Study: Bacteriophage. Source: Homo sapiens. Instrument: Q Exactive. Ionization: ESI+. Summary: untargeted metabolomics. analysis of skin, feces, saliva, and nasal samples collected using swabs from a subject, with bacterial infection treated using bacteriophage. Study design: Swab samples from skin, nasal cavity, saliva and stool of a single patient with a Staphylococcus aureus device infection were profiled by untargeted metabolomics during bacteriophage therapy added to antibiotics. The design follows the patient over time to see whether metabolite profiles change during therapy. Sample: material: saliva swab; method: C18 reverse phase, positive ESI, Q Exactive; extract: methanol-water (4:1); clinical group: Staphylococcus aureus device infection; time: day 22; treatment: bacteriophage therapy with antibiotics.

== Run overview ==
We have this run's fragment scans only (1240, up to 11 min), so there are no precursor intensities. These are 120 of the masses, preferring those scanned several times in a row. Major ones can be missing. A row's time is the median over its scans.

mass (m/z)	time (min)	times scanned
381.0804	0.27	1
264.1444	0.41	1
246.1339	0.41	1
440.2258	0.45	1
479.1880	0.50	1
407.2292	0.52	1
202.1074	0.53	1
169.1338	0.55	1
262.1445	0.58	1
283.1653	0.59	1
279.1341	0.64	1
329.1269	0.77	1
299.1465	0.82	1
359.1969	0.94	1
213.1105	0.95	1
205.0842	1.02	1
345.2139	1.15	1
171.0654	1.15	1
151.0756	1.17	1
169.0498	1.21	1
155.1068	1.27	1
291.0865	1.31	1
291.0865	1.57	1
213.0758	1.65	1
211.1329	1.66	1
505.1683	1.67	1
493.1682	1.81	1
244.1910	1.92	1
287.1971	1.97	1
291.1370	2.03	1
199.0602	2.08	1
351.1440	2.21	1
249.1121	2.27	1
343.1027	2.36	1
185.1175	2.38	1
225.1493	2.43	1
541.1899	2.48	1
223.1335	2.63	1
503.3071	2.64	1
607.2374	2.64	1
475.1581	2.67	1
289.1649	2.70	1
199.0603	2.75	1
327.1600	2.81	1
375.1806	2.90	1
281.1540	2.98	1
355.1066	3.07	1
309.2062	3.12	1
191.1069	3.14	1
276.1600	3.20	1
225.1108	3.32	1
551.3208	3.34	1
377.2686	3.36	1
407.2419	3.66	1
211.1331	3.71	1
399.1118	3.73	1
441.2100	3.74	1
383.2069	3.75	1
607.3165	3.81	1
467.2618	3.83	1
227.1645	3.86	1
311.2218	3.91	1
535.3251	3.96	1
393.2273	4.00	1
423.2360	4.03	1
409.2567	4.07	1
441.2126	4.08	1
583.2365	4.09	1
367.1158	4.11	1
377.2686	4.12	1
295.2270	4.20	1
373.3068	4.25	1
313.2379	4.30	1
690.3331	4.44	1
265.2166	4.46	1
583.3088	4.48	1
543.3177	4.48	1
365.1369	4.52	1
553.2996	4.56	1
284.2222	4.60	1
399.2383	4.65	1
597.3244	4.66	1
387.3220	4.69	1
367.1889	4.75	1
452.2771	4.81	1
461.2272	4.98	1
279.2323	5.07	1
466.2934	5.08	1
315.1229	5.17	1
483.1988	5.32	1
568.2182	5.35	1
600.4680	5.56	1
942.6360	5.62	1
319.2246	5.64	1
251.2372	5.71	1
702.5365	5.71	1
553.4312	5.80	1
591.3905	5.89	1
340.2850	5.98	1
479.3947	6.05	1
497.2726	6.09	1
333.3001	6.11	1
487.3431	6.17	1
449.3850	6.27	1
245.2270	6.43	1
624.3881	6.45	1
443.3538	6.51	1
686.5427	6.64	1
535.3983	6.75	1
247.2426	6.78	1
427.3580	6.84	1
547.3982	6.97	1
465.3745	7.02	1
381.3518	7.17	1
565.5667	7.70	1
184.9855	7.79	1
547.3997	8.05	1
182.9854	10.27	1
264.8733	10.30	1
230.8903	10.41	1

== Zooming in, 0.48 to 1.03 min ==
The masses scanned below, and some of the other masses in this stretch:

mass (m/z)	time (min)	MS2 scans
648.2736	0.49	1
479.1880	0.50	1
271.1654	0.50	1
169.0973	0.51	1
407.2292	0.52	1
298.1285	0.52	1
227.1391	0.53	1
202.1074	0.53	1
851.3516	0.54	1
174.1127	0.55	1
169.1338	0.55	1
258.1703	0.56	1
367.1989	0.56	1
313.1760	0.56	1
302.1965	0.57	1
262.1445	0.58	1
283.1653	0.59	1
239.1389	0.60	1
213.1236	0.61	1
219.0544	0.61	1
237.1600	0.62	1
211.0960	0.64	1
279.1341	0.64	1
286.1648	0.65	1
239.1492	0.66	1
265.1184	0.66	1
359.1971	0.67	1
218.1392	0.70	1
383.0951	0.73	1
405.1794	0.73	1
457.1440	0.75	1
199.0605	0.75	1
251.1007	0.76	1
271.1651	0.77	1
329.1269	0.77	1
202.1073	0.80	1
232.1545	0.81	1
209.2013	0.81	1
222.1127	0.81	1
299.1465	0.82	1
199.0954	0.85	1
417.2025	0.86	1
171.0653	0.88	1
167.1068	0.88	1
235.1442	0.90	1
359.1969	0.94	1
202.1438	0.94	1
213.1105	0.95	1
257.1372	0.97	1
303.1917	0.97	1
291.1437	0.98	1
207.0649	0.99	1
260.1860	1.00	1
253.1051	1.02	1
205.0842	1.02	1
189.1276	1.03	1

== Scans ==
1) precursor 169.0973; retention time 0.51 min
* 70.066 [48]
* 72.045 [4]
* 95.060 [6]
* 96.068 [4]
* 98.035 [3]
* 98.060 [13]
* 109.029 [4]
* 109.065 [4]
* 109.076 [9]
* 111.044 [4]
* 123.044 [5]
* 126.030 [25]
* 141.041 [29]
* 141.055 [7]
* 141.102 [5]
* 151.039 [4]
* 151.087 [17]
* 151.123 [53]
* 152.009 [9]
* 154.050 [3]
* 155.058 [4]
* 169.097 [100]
C8H13N2O2+; most likely C8H12N2O2 as [M+H]+. No structure assigned.

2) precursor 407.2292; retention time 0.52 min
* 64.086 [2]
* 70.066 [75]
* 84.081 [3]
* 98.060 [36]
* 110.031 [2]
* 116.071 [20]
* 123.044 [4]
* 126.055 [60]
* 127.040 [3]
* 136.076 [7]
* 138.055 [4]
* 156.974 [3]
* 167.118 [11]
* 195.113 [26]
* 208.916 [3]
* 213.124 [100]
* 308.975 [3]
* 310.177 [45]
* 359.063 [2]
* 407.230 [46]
C20H31N4O5+; most likely C20H30N4O5 as [M+H]+. No structure assigned.
Assigned peaks:
- 70.066 C4H8N+
- 98.060 C5H8NO+
- 116.071 C5H10NO2+
- 126.055 C6H8NO2+
- 136.076 C8H10NO+
- 138.055 C7H8NO2+
- 167.118 C9H15N2O+
- 195.113 C10H15N2O2+
- 213.124 C10H17N2O3+
- 310.177 C15H24N3O4+ loss of C5H7NO
- 407.230 C20H31N4O5+ precursor
Possible structures for C20H30N4O5 [M+H]+ (probability):
- O=C(O)C1CCCN1C(=O)C1CCCN1C(=O)C1CCCN1C(=O)C1CCCN1 (in silico) 22%
- O=C(OC(=O)C1CCCN1C(=O)C1CCCN1)C1CCCN1C(=O)C1CCCN1 4%
- something else 74%

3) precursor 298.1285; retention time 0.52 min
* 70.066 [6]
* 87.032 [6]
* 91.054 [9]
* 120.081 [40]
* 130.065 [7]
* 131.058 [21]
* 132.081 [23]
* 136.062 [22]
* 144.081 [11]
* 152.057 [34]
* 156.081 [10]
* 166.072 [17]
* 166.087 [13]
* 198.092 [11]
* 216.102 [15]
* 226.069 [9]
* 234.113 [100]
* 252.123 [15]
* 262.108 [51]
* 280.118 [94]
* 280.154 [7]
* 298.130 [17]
C14H20NO6+; most likely C14H19NO6 as [M+H]+. No structure assigned. Likely class: Carboxylic acids and derivatives.
Assigned peaks:
- 70.066 C4H8N+
- 91.054 C7H7+
- 120.081 C8H10N+
- 130.065 C9H8N+
- 132.081 C9H10N+
- 144.081 C10H10N+
- 156.081 C11H10N+
- 166.087 C9H12NO2+
- 198.092 C13H12NO+
- 216.102 C13H14NO2+
- 234.113 C13H16NO3+ loss of CH2O2 + H2O
- 252.123 C13H18NO4+ loss of CH2O2
- 262.108 C14H16NO4+ loss of 2 H2O
- 280.118 C14H18NO5+ loss of H2O
- 298.130 C14H20NO6+ precursor
Possible structures for C14H19NO6 [M+H]+ (probability):
- O=C(O)C(Cc1ccccc1)NCC1(O)OCC(O)C1O 24%
- O=C(O)C(Cc1ccccc1)NCC(=O)C(O)C(O)CO 19%
- something else 57%

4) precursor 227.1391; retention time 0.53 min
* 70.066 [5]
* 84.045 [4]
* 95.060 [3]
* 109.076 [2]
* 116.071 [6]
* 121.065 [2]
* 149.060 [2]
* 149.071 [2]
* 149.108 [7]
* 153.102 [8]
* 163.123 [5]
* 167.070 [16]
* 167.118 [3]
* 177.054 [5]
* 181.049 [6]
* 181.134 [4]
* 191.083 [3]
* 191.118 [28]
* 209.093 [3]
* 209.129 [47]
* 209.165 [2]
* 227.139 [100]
C11H19N2O3+; most likely C11H18N2O3 as [M+H]+. No structure assigned.
Assigned peaks:
- 70.066 C4H8N+
- 84.045 C4H6NO+
- 95.060 C5H7N2+
- 109.076 C6H9N2+
- 116.071 C5H10NO2+
- 121.065 C8H9O+
- 149.060 C9H9O2+
- 149.071 C8H9N2O+
- 149.108 C9H13N2+ loss of C2H6O3
- 153.102 C8H13N2O+ loss of C3H6O2
- 163.123 C10H15N2+ loss of CH2O2 + H2O
- 167.070 C9H11O3+ loss of C2H8N2
- 167.118 C9H15N2O+ loss of C2H4O2
- 181.134 C10H17N2O+ loss of CH2O2
- 191.118 C11H15N2O+ loss of 2 H2O
- 209.129 C11H17N2O2+ loss of H2O
- 227.139 C11H19N2O3+ precursor

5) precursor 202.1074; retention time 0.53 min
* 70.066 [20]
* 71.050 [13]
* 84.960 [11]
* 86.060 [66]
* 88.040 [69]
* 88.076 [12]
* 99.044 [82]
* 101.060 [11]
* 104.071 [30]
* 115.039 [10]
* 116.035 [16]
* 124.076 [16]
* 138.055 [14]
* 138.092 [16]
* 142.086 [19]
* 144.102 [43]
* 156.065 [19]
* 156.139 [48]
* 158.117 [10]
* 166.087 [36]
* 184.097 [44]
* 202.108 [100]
Composition C9H16NO4+; not identified further. Likely class: Carboxylic acids and derivatives.
Assigned peaks:
- 70.066 C4H8N+
- 71.050 C4H7O+
- 86.060 C4H8NO+
- 88.040 C3H6NO2+
- 88.076 C4H10NO+
- 99.044 C5H7O2+
- 101.060 C5H9O2+
- 104.071 C4H10NO2+ loss of C5H6O2
- 115.039 C5H7O3+ loss of C4H9NO
- 116.035 C4H6NO3+ loss of C5H10O
- 124.076 C7H10NO+ loss of C2H6O3
- 138.055 C7H8NO2+
- 138.092 C8H12NO+ loss of CH2O2 + H2O
- 142.086 C7H12NO2+ loss of C2H4O2
- 144.102 C7H14NO2+ loss of C2H2O2
- 156.065 C7H10NO3+ loss of C2H6O
- 158.117 C8H16NO2+ loss of CO2
- 166.087 C9H12NO2+ loss of 2 H2O
- 184.097 C9H14NO3+ loss of H2O
- 202.108 C9H16NO4+ precursor

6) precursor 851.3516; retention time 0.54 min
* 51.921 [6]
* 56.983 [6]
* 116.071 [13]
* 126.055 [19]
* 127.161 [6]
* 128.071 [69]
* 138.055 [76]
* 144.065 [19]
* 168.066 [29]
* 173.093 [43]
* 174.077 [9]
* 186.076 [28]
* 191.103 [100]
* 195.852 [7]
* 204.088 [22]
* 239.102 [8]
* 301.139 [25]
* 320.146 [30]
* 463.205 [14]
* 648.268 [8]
C34H55N6O19+; most likely C34H54N6O19 as [M+H]+. No structure assigned. Likely class: Carboxylic acids and derivatives.
Assigned peaks:
- 116.071 C5H10NO2+
- 126.055 C6H8NO2+
- 128.071 C6H10NO2+
- 138.055 C7H8NO2+
- 144.065 C6H10NO3+
- 168.066 C8H10NO3+
- 173.093 C7H13N2O3+
- 174.077 C7H12NO4+
- 186.076 C8H12NO4+
- 191.103 C7H15N2O4+
- 204.088 C9H10N5O+
- 239.102 C11H15N2O4+
- 320.146 C12H22N3O7+
Possible structures for C34H54N6O19 [M+H]+ (probability):
- (NAG)(anNAM)-Aem, CC(=O)NC1C(OC2C3COC(O3)C(NC(C)=O)C2OC(C)C(=O)NC(C)C(=O)NC(CCC(=O)NC(CCCC(N)C(=O)O)C(=O)O)C(=O)O)OC(CO)C(O)C1O 6%
- CC(=O)NC1C(OC2C3COC(O3)C(NC(C)=O)C2OC(C)C(=O)NC(C)C(=O)NC(CCC(=O)O)C(=O)NC(CCCC(N)C(=O)O)C(=O)O)OC(CO)C(O)C1O 5%
- something else 89%

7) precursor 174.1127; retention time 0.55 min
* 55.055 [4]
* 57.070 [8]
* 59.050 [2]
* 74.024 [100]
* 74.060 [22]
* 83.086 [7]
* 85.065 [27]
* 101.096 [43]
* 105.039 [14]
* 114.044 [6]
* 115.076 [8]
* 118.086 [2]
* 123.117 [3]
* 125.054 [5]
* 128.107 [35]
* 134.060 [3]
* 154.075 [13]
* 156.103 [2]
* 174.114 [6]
C8H16NO3+; most likely C8H15NO3 as [M+H]+. No structure assigned.
Assigned peaks:
- 57.070 C4H9+
- 74.024 C2H4NO2+
- 74.060 C3H8NO+
- 83.086 C6H11+ loss of C2H5NO3
- 85.065 C5H9O+ loss of C3H7NO2
- 101.096 C6H13O+ loss of C2H3NO2
- 115.076 C6H11O2+ loss of C2H5NO
- 128.107 C7H14NO+ loss of CH2O2
- 174.114 C8H16NO3+ precursor
Possible structures for C8H15NO3 [M+H]+ (probability):
- 2-amino-4-oxooctanoic acid, CCCCC(=O)CC(N)C(=O)O 24%
- CC(C)CC(=O)CC(N)C(=O)O (in silico) 6%
- something else 70%

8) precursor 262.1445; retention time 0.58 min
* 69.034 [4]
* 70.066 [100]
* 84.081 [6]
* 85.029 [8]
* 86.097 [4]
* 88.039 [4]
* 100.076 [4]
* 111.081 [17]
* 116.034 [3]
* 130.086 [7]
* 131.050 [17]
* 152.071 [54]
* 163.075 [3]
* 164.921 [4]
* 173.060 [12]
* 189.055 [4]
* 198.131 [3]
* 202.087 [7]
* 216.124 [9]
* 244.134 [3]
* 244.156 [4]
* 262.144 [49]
Composition C15H20NO3+; not identified further.
Assigned peaks:
- 69.034 C4H5O+
- 70.066 C4H8N+
- 84.081 C5H10N+
- 85.029 C4H5O2+
- 86.097 C5H12N+
- 88.039 C3H6NO2+
- 111.081 C7H11O+
- 130.086 C6H12NO2+
- 131.050 C9H7O+
- 152.071 C8H10NO2+
- 173.060 C11H9O2+ loss of C4H11NO
- 202.087 C12H12NO2+ loss of C3H8O
- 262.144 C15H20NO3+ precursor

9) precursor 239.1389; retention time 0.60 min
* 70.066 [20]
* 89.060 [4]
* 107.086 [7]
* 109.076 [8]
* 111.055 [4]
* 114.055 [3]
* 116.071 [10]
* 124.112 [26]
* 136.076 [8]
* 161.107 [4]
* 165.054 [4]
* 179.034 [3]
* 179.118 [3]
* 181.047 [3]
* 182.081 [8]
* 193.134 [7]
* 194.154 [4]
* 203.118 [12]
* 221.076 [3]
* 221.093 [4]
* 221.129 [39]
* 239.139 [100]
Tentative composition C12H19N2O3+.
Assigned peaks:
- 70.066 C4H8N+
- 107.086 C8H11+
- 109.076 C6H9N2+
- 111.055 C5H7N2O+
- 114.055 C5H8NO2+
- 116.071 C5H10NO2+
- 124.112 C8H14N+
- 136.076 C8H10NO+
- 161.107 C10H13N2+ loss of C2H6O3
- 165.054 C9H9O3+ loss of C3H10N2
- 179.118 C10H15N2O+ loss of C2H4O2
- 182.081 C9H12NO3+ loss of C3H7N
- 193.134 C11H17N2O+ loss of CH2O2
- 203.118 C12H15N2O+ loss of 2 H2O
- 221.129 C12H17N2O2+ loss of H2O
- 239.139 C12H19N2O3+ precursor

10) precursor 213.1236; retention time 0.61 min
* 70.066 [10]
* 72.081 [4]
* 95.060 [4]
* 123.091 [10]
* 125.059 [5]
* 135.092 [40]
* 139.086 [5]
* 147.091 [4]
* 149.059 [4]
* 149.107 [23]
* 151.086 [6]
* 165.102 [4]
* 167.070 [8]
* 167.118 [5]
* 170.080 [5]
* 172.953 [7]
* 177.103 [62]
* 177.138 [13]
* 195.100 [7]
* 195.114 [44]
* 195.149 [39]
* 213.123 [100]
Composition C10H17N2O3+; not identified further.
Assigned peaks:
- 70.066 C4H8N+
- 72.081 C4H10N+
- 95.060 C5H7N2+
- 123.091 C7H11N2+ loss of C3H6O3
- 125.059 C7H9O2+ loss of C3H8N2O
- 135.092 C8H11N2+ loss of C2H6O3
- 139.086 C7H11N2O+ loss of C3H6O2
- 147.091 C9H11N2+
- 149.059 C9H9O2+
- 149.107 C9H13N2+ loss of CH2O2 + H2O
- 151.086 C8H11N2O+ loss of C2H6O2
- 167.070 C9H11O3+ loss of CH6N2
- 167.118 C9H15N2O+ loss of CH2O2
- 177.103 C10H13N2O+ loss of 2 H2O
- 195.114 C10H15N2O2+ loss of H2O
- 213.123 C10H17N2O3+ precursor

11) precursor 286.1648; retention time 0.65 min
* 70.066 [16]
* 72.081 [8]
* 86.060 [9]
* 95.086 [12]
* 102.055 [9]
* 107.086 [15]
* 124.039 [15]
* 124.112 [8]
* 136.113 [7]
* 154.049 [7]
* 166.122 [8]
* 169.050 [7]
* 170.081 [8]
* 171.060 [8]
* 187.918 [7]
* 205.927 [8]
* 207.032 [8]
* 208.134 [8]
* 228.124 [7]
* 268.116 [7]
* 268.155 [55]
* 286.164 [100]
Tentative composition C14H24NO5+.
Assigned peaks:
- 70.066 C4H8N+
- 72.081 C4H10N+
- 86.060 C4H8NO+
- 95.086 C7H11+
- 102.055 C4H8NO2+
- 107.086 C8H11+
- 124.039 C6H6NO2+
- 124.112 C8H14N+
- 136.113 C9H14N+
- 154.049 C7H8NO3+
- 166.122 C10H16NO+
- 169.050 C8H9O4+
- 170.081 C8H12NO3+
- 208.134 C12H18NO2+ loss of C2H6O3
- 228.124 C11H18NO4+ loss of C3H6O
- 268.155 C14H22NO4+ loss of H2O
- 286.164 C14H24NO5+ precursor

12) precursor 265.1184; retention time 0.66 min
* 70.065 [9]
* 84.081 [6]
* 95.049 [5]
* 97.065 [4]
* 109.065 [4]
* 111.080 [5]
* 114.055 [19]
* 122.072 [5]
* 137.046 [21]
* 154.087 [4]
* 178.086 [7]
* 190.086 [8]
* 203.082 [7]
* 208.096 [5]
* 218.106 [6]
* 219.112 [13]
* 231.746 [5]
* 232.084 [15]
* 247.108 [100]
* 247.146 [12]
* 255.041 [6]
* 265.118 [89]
C13H17N2O4+; most likely C13H16N2O4 as [M+H]+. No structure assigned.
Assigned peaks:
- 70.065 C4H8N+
- 84.081 C5H10N+
- 95.049 C6H7O+
- 97.065 C6H9O+
- 109.065 C7H9O+
- 111.080 C7H11O+
- 114.055 C5H8NO2+
- 154.087 C8H12NO2+
- 178.086 C10H12NO2+ loss of C3H5NO2
- 190.086 C11H12NO2+ loss of C2H5NO2
- 203.082 C11H11N2O2+ loss of C2H6O2
- 208.096 C11H14NO3+ loss of C2H3NO
- 232.084 C12H12N2O3+•
- 247.108 C13H15N2O3+ loss of H2O
- 265.118 C13H17N2O4+ precursor

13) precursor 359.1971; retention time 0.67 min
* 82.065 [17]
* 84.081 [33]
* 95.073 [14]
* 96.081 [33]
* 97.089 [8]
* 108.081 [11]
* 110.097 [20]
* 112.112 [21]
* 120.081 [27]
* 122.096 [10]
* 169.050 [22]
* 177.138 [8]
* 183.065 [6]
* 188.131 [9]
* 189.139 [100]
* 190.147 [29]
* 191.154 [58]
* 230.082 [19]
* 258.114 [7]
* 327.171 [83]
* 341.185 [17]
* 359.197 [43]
C20H27N2O4+; most likely C20H26N2O4 as [M+H]+. No structure assigned.
Assigned peaks:
- 82.065 C5H8N+
- 84.081 C5H10N+
- 96.081 C6H10N+
- 108.081 C7H10N+
- 110.097 C7H12N+
- 112.112 C7H14N+
- 120.081 C8H10N+
- 122.096 C8H12N+
- 169.050 C8H9O4+
- 177.138 C11H17N2+
- 183.065 C9H11O4+
- 189.139 C12H17N2+
- 190.147 C12H18N2+•
- 191.154 C12H19N2+
- 230.082 C13H12NO3+
- 258.114 C15H16NO3+
- 327.171 C19H23N2O3+ loss of CH4O
- 359.197 C20H27N2O4+ precursor

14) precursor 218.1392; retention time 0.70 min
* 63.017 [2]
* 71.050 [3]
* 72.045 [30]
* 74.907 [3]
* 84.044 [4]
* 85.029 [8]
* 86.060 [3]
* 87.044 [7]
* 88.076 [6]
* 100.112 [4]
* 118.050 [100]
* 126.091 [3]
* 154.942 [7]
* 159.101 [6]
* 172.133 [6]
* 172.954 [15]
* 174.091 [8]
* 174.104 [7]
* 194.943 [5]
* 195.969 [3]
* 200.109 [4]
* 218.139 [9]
Composition C10H20NO4+; not identified further.
Assigned peaks:
- 72.045 C3H6NO+
- 85.029 C4H5O2+
- 87.044 C4H7O2+
- 88.076 C4H10NO+
- 118.050 C4H8NO3+
- 159.101 C8H15O3+ loss of C2H5NO
- 172.133 C9H18NO2+ loss of CH2O2
- 218.139 C10H20NO4+ precursor

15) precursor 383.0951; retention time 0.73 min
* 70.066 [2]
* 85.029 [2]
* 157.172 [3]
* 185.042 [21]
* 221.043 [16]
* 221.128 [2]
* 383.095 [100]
C15H20NaO10+; most likely C15H20O10 as [M+Na]+. No structure assigned.
Assigned peaks:
- 85.029 C4H5O2+
- 185.042 C6H10NaO5+
- 221.043 C9H10NaO5+
- 383.095 C15H20NaO10+ precursor
Possible structures for C15H20O10 [M+Na]+ (probability):
- Benzoic acid + 1O, 2MeO, O-Hex, COc1cc(C(=O)OC2OC(CO)C(O)C(O)C2O)cc(OC)c1O 7%
- Glucosyringic acid, COc1cc(C(=O)O)cc(OC)c1OC1OC(CO)C(O)C(O)C1O 7%
- something else 86%

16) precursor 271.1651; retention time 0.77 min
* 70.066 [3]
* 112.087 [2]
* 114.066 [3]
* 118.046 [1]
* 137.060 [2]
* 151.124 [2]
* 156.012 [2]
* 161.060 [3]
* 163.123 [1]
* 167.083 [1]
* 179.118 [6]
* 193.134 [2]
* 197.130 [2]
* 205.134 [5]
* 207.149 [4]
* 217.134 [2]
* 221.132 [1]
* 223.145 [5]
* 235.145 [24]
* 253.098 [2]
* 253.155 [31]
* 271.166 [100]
Tentative composition C13H23N2O4+.
Assigned peaks:
- 70.066 C4H8N+
- 137.060 C8H9O2+
- 151.124 C9H15N2+
- 161.060 C10H9O2+
- 163.123 C10H15N2+
- 179.118 C10H15N2O+ loss of C3H8O3
- 193.134 C11H17N2O+ loss of C2H6O3
- 197.130 C10H17N2O2+ loss of C3H6O2
- 205.134 C12H17N2O+
- 207.149 C12H19N2O+ loss of CH2O2 + H2O
- 217.134 C13H17N2O+ loss of 3 H2O
- 223.145 C12H19N2O2+ loss of CH4O2
- 235.145 C13H19N2O2+ loss of 2 H2O
- 253.155 C13H21N2O3+ loss of H2O
- 271.166 C13H23N2O4+ precursor

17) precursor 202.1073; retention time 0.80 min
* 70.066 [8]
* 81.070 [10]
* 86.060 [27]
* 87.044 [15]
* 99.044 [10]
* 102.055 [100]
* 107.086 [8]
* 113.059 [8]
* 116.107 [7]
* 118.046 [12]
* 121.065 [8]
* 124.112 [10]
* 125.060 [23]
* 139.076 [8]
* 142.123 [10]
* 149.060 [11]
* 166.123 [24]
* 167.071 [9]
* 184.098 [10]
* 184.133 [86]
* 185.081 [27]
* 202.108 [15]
Tentatively 4-(4-oxopentanoylamino)butanoic acid, CC(=O)CCC(=O)NCCCC(=O)O (C9H15NO4, [M+H]+). A better scan would help confirm this.
Assigned peaks:
- 70.066 C4H8N+
- 81.070 C6H9+
- 86.060 C4H8NO+
- 87.044 C4H7O2+
- 99.044 C5H7O2+
- 102.055 C4H8NO2+
- 107.086 C8H11+ loss of CH5NO4
- 113.059 C6H9O2+ loss of C3H7NO2
- 116.107 C6H14NO+ loss of C3H2O3
- 121.065 C8H9O+
- 124.112 C8H14N+ loss of CH2O4
- 125.060 C7H9O2+ loss of C2H7NO2
- 139.076 C8H11O2+ loss of CH5NO2
- 149.060 C9H9O2+ loss of 2 H2O + NH3
- 167.071 C9H11O3+ loss of H2O + NH3
- 184.098 C9H14NO3+ loss of H2O
- 185.081 C9H13O4+ loss of NH3
- 202.108 C9H16NO4+ precursor
Possible structures for C9H15NO4 [M+H]+ (probability):
- 4-(4-oxopentanoylamino)butanoic acid, CC(=O)CCC(=O)NCCCC(=O)O 56%
- something else 44%

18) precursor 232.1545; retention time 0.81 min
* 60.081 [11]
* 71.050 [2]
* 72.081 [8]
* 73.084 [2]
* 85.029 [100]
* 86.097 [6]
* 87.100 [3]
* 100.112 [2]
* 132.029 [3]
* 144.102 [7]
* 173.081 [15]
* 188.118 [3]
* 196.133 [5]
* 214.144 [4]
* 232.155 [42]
[M+H]+ of CAR 4:0, C11H21NO4 (rule-based lipid annotation).
Assigned peaks:
- 60.081 C3H10N+
- 72.081 C4H10N+
- 85.029 C4H5O2+
- 86.097 C5H12N+
- 144.102 C7H14NO2+ loss of C4H8O2
- 173.081 C8H13O4+ loss of C3H9N
- 196.133 C11H18NO2+ loss of 2 H2O
- 232.155 C11H22NO4+ precursor

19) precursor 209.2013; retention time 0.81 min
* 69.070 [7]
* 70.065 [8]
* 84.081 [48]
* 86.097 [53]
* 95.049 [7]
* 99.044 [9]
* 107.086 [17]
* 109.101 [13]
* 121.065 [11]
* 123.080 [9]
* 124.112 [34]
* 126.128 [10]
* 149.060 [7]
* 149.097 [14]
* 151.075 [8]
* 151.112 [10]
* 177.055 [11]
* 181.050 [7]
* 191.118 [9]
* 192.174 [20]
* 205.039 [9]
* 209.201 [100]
Composition C13H25N2+; not identified further.
Assigned peaks:
- 69.070 C5H9+
- 70.065 C4H8N+
- 84.081 C5H10N+
- 86.097 C5H12N+
- 107.086 C8H11+
- 109.101 C8H13+
- 124.112 C8H14N+ loss of C5H11N
- 126.128 C8H16N+ loss of C5H9N
- 192.174 C13H22N+ loss of NH3
- 209.201 C13H25N2+ precursor

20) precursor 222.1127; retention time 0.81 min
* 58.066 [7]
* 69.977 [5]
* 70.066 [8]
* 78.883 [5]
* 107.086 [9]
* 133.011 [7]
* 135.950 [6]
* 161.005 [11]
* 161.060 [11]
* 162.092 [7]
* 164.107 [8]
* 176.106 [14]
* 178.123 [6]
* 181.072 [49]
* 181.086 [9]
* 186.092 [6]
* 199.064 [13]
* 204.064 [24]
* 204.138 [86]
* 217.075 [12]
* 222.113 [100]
Tentative composition C12H16NO3+.

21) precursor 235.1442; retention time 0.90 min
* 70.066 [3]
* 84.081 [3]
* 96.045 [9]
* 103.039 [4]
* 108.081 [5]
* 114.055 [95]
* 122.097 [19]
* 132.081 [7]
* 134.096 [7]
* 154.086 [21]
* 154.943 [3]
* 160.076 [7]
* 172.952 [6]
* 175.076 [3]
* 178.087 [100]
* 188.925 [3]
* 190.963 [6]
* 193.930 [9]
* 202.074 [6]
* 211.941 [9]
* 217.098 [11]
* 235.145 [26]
Tentative composition C13H19N2O2+.
Assigned peaks:
- 96.045 C5H6NO+
- 108.081 C7H10N+
- 114.055 C5H8NO2+
- 122.097 C8H12N+
- 132.081 C9H10N+
- 134.096 C9H12N+
- 154.086 C8H12NO2+ loss of C5H7N
- 160.076 C10H10NO+ loss of C3H9NO
- 178.087 C10H12NO2+ loss of C3H7N
- 235.145 C13H19N2O2+ precursor

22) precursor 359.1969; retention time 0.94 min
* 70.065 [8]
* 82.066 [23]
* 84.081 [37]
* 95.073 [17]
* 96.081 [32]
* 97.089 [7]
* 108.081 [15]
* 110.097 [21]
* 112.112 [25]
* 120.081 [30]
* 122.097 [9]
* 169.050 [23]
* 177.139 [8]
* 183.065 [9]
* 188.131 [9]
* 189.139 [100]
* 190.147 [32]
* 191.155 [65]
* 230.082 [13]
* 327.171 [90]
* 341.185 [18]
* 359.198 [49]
C20H27N2O4+; most likely C20H26N2O4 as [M+H]+. No structure assigned.
Assigned peaks:
- 70.065 C4H8N+
- 82.066 C5H8N+
- 84.081 C5H10N+
- 96.081 C6H10N+
- 108.081 C7H10N+
- 110.097 C7H12N+
- 112.112 C7H14N+
- 120.081 C8H10N+
- 122.097 C8H12N+
- 169.050 C8H9O4+
- 177.139 C11H17N2+
- 183.065 C9H11O4+
- 189.139 C12H17N2+
- 190.147 C12H18N2+•
- 191.155 C12H19N2+
- 230.082 C13H12NO3+
- 327.171 C19H23N2O3+ loss of CH4O
- 359.198 C20H27N2O4+ precursor

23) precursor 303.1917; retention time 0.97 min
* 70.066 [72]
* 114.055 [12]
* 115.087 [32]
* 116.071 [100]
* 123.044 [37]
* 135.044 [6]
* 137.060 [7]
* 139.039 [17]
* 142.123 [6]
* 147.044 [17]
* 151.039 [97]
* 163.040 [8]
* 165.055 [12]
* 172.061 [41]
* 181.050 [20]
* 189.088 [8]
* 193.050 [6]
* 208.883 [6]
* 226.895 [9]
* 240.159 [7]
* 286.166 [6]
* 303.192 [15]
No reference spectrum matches. Formula: undetermined. Small ions: 142.123 C8H16NO+, 139.039 C7H7O3+, 123.044 C7H7O2+, 116.071 C5H10NO2+, 115.087 C5H11N2O+, 114.055 C5H8NO2+, 70.066 C4H8N+.

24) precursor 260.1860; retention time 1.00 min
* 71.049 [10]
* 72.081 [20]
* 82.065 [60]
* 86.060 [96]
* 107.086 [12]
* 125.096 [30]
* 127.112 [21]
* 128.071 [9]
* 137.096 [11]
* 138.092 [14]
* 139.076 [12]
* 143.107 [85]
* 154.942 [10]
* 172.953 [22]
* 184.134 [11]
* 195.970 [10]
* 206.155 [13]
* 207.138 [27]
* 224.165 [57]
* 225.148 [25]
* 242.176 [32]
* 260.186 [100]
Composition C13H26NO4+; not identified further.
Assigned peaks:
- 71.049 C4H7O+
- 72.081 C4H10N+
- 82.065 C5H8N+
- 86.060 C4H8NO+
- 107.086 C8H11+
- 125.096 C8H13O+
- 127.112 C8H15O+
- 128.071 C6H10NO2+
- 137.096 C9H13O+
- 138.092 C8H12NO+
- 139.076 C8H11O2+
- 143.107 C8H15O2+
- 184.134 C10H18NO2+ loss of C3H8O2
- 206.155 C13H20NO+ loss of 3 H2O
- 207.138 C13H19O2+ loss of 2 H2O + NH3
- 224.165 C13H22NO2+ loss of 2 H2O
- 225.148 C13H21O3+ loss of H2O + NH3
- 242.176 C13H24NO3+ loss of H2O
- 260.186 C13H26NO4+ precursor

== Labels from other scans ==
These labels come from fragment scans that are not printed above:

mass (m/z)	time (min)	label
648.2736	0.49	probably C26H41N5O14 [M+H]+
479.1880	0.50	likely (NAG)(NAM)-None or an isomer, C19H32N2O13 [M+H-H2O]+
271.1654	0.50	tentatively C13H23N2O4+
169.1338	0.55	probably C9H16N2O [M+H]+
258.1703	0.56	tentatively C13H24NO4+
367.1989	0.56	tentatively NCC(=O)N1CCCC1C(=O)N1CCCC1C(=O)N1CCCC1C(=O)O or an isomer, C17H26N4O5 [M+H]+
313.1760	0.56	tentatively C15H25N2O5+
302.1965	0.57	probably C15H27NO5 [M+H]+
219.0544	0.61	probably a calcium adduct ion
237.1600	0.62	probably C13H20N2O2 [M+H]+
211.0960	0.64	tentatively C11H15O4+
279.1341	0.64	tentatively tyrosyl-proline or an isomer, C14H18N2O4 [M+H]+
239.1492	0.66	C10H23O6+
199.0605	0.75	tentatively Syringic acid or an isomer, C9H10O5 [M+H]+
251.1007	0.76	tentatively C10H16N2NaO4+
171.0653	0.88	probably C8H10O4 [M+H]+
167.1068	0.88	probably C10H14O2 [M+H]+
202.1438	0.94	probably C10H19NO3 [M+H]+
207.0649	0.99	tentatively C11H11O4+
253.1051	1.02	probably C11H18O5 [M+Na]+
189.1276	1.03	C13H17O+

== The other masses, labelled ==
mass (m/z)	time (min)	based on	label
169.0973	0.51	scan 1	probably C8H12N2O2 [M+H]+
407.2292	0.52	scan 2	probably C20H30N4O5 [M+H]+
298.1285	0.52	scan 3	probably C14H19NO6 [M+H]+
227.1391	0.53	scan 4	probably C11H18N2O3 [M+H]+
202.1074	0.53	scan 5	C9H16NO4+
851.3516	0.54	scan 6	probably C34H54N6O19 [M+H]+
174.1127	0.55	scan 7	probably C8H15NO3 [M+H]+
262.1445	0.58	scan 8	C15H20NO3+
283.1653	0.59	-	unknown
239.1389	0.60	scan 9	tentatively C12H19N2O3+
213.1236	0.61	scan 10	C10H17N2O3+
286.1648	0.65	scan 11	tentatively C14H24NO5+
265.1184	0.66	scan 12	probably C13H16N2O4 [M+H]+
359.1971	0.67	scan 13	probably C20H26N2O4 [M+H]+
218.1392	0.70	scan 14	C10H20NO4+
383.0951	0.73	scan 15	probably C15H20O10 [M+Na]+
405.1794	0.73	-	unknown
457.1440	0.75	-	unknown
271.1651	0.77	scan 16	tentatively C13H23N2O4+
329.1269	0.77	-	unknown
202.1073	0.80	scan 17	tentatively 4-(4-oxopentanoylamino)butanoic acid, C9H15NO4 [M+H]+
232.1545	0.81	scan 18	CAR 4:0, C11H21NO4 [M+H]+
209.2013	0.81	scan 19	C13H25N2+
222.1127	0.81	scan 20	tentatively C12H16NO3+
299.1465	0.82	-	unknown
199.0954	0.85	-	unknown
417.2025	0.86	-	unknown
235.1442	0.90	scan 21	tentatively C13H19N2O2+
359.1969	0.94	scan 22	probably C20H26N2O4 [M+H]+
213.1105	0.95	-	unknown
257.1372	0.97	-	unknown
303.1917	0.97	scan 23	unknown
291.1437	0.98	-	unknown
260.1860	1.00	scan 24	C13H26NO4+
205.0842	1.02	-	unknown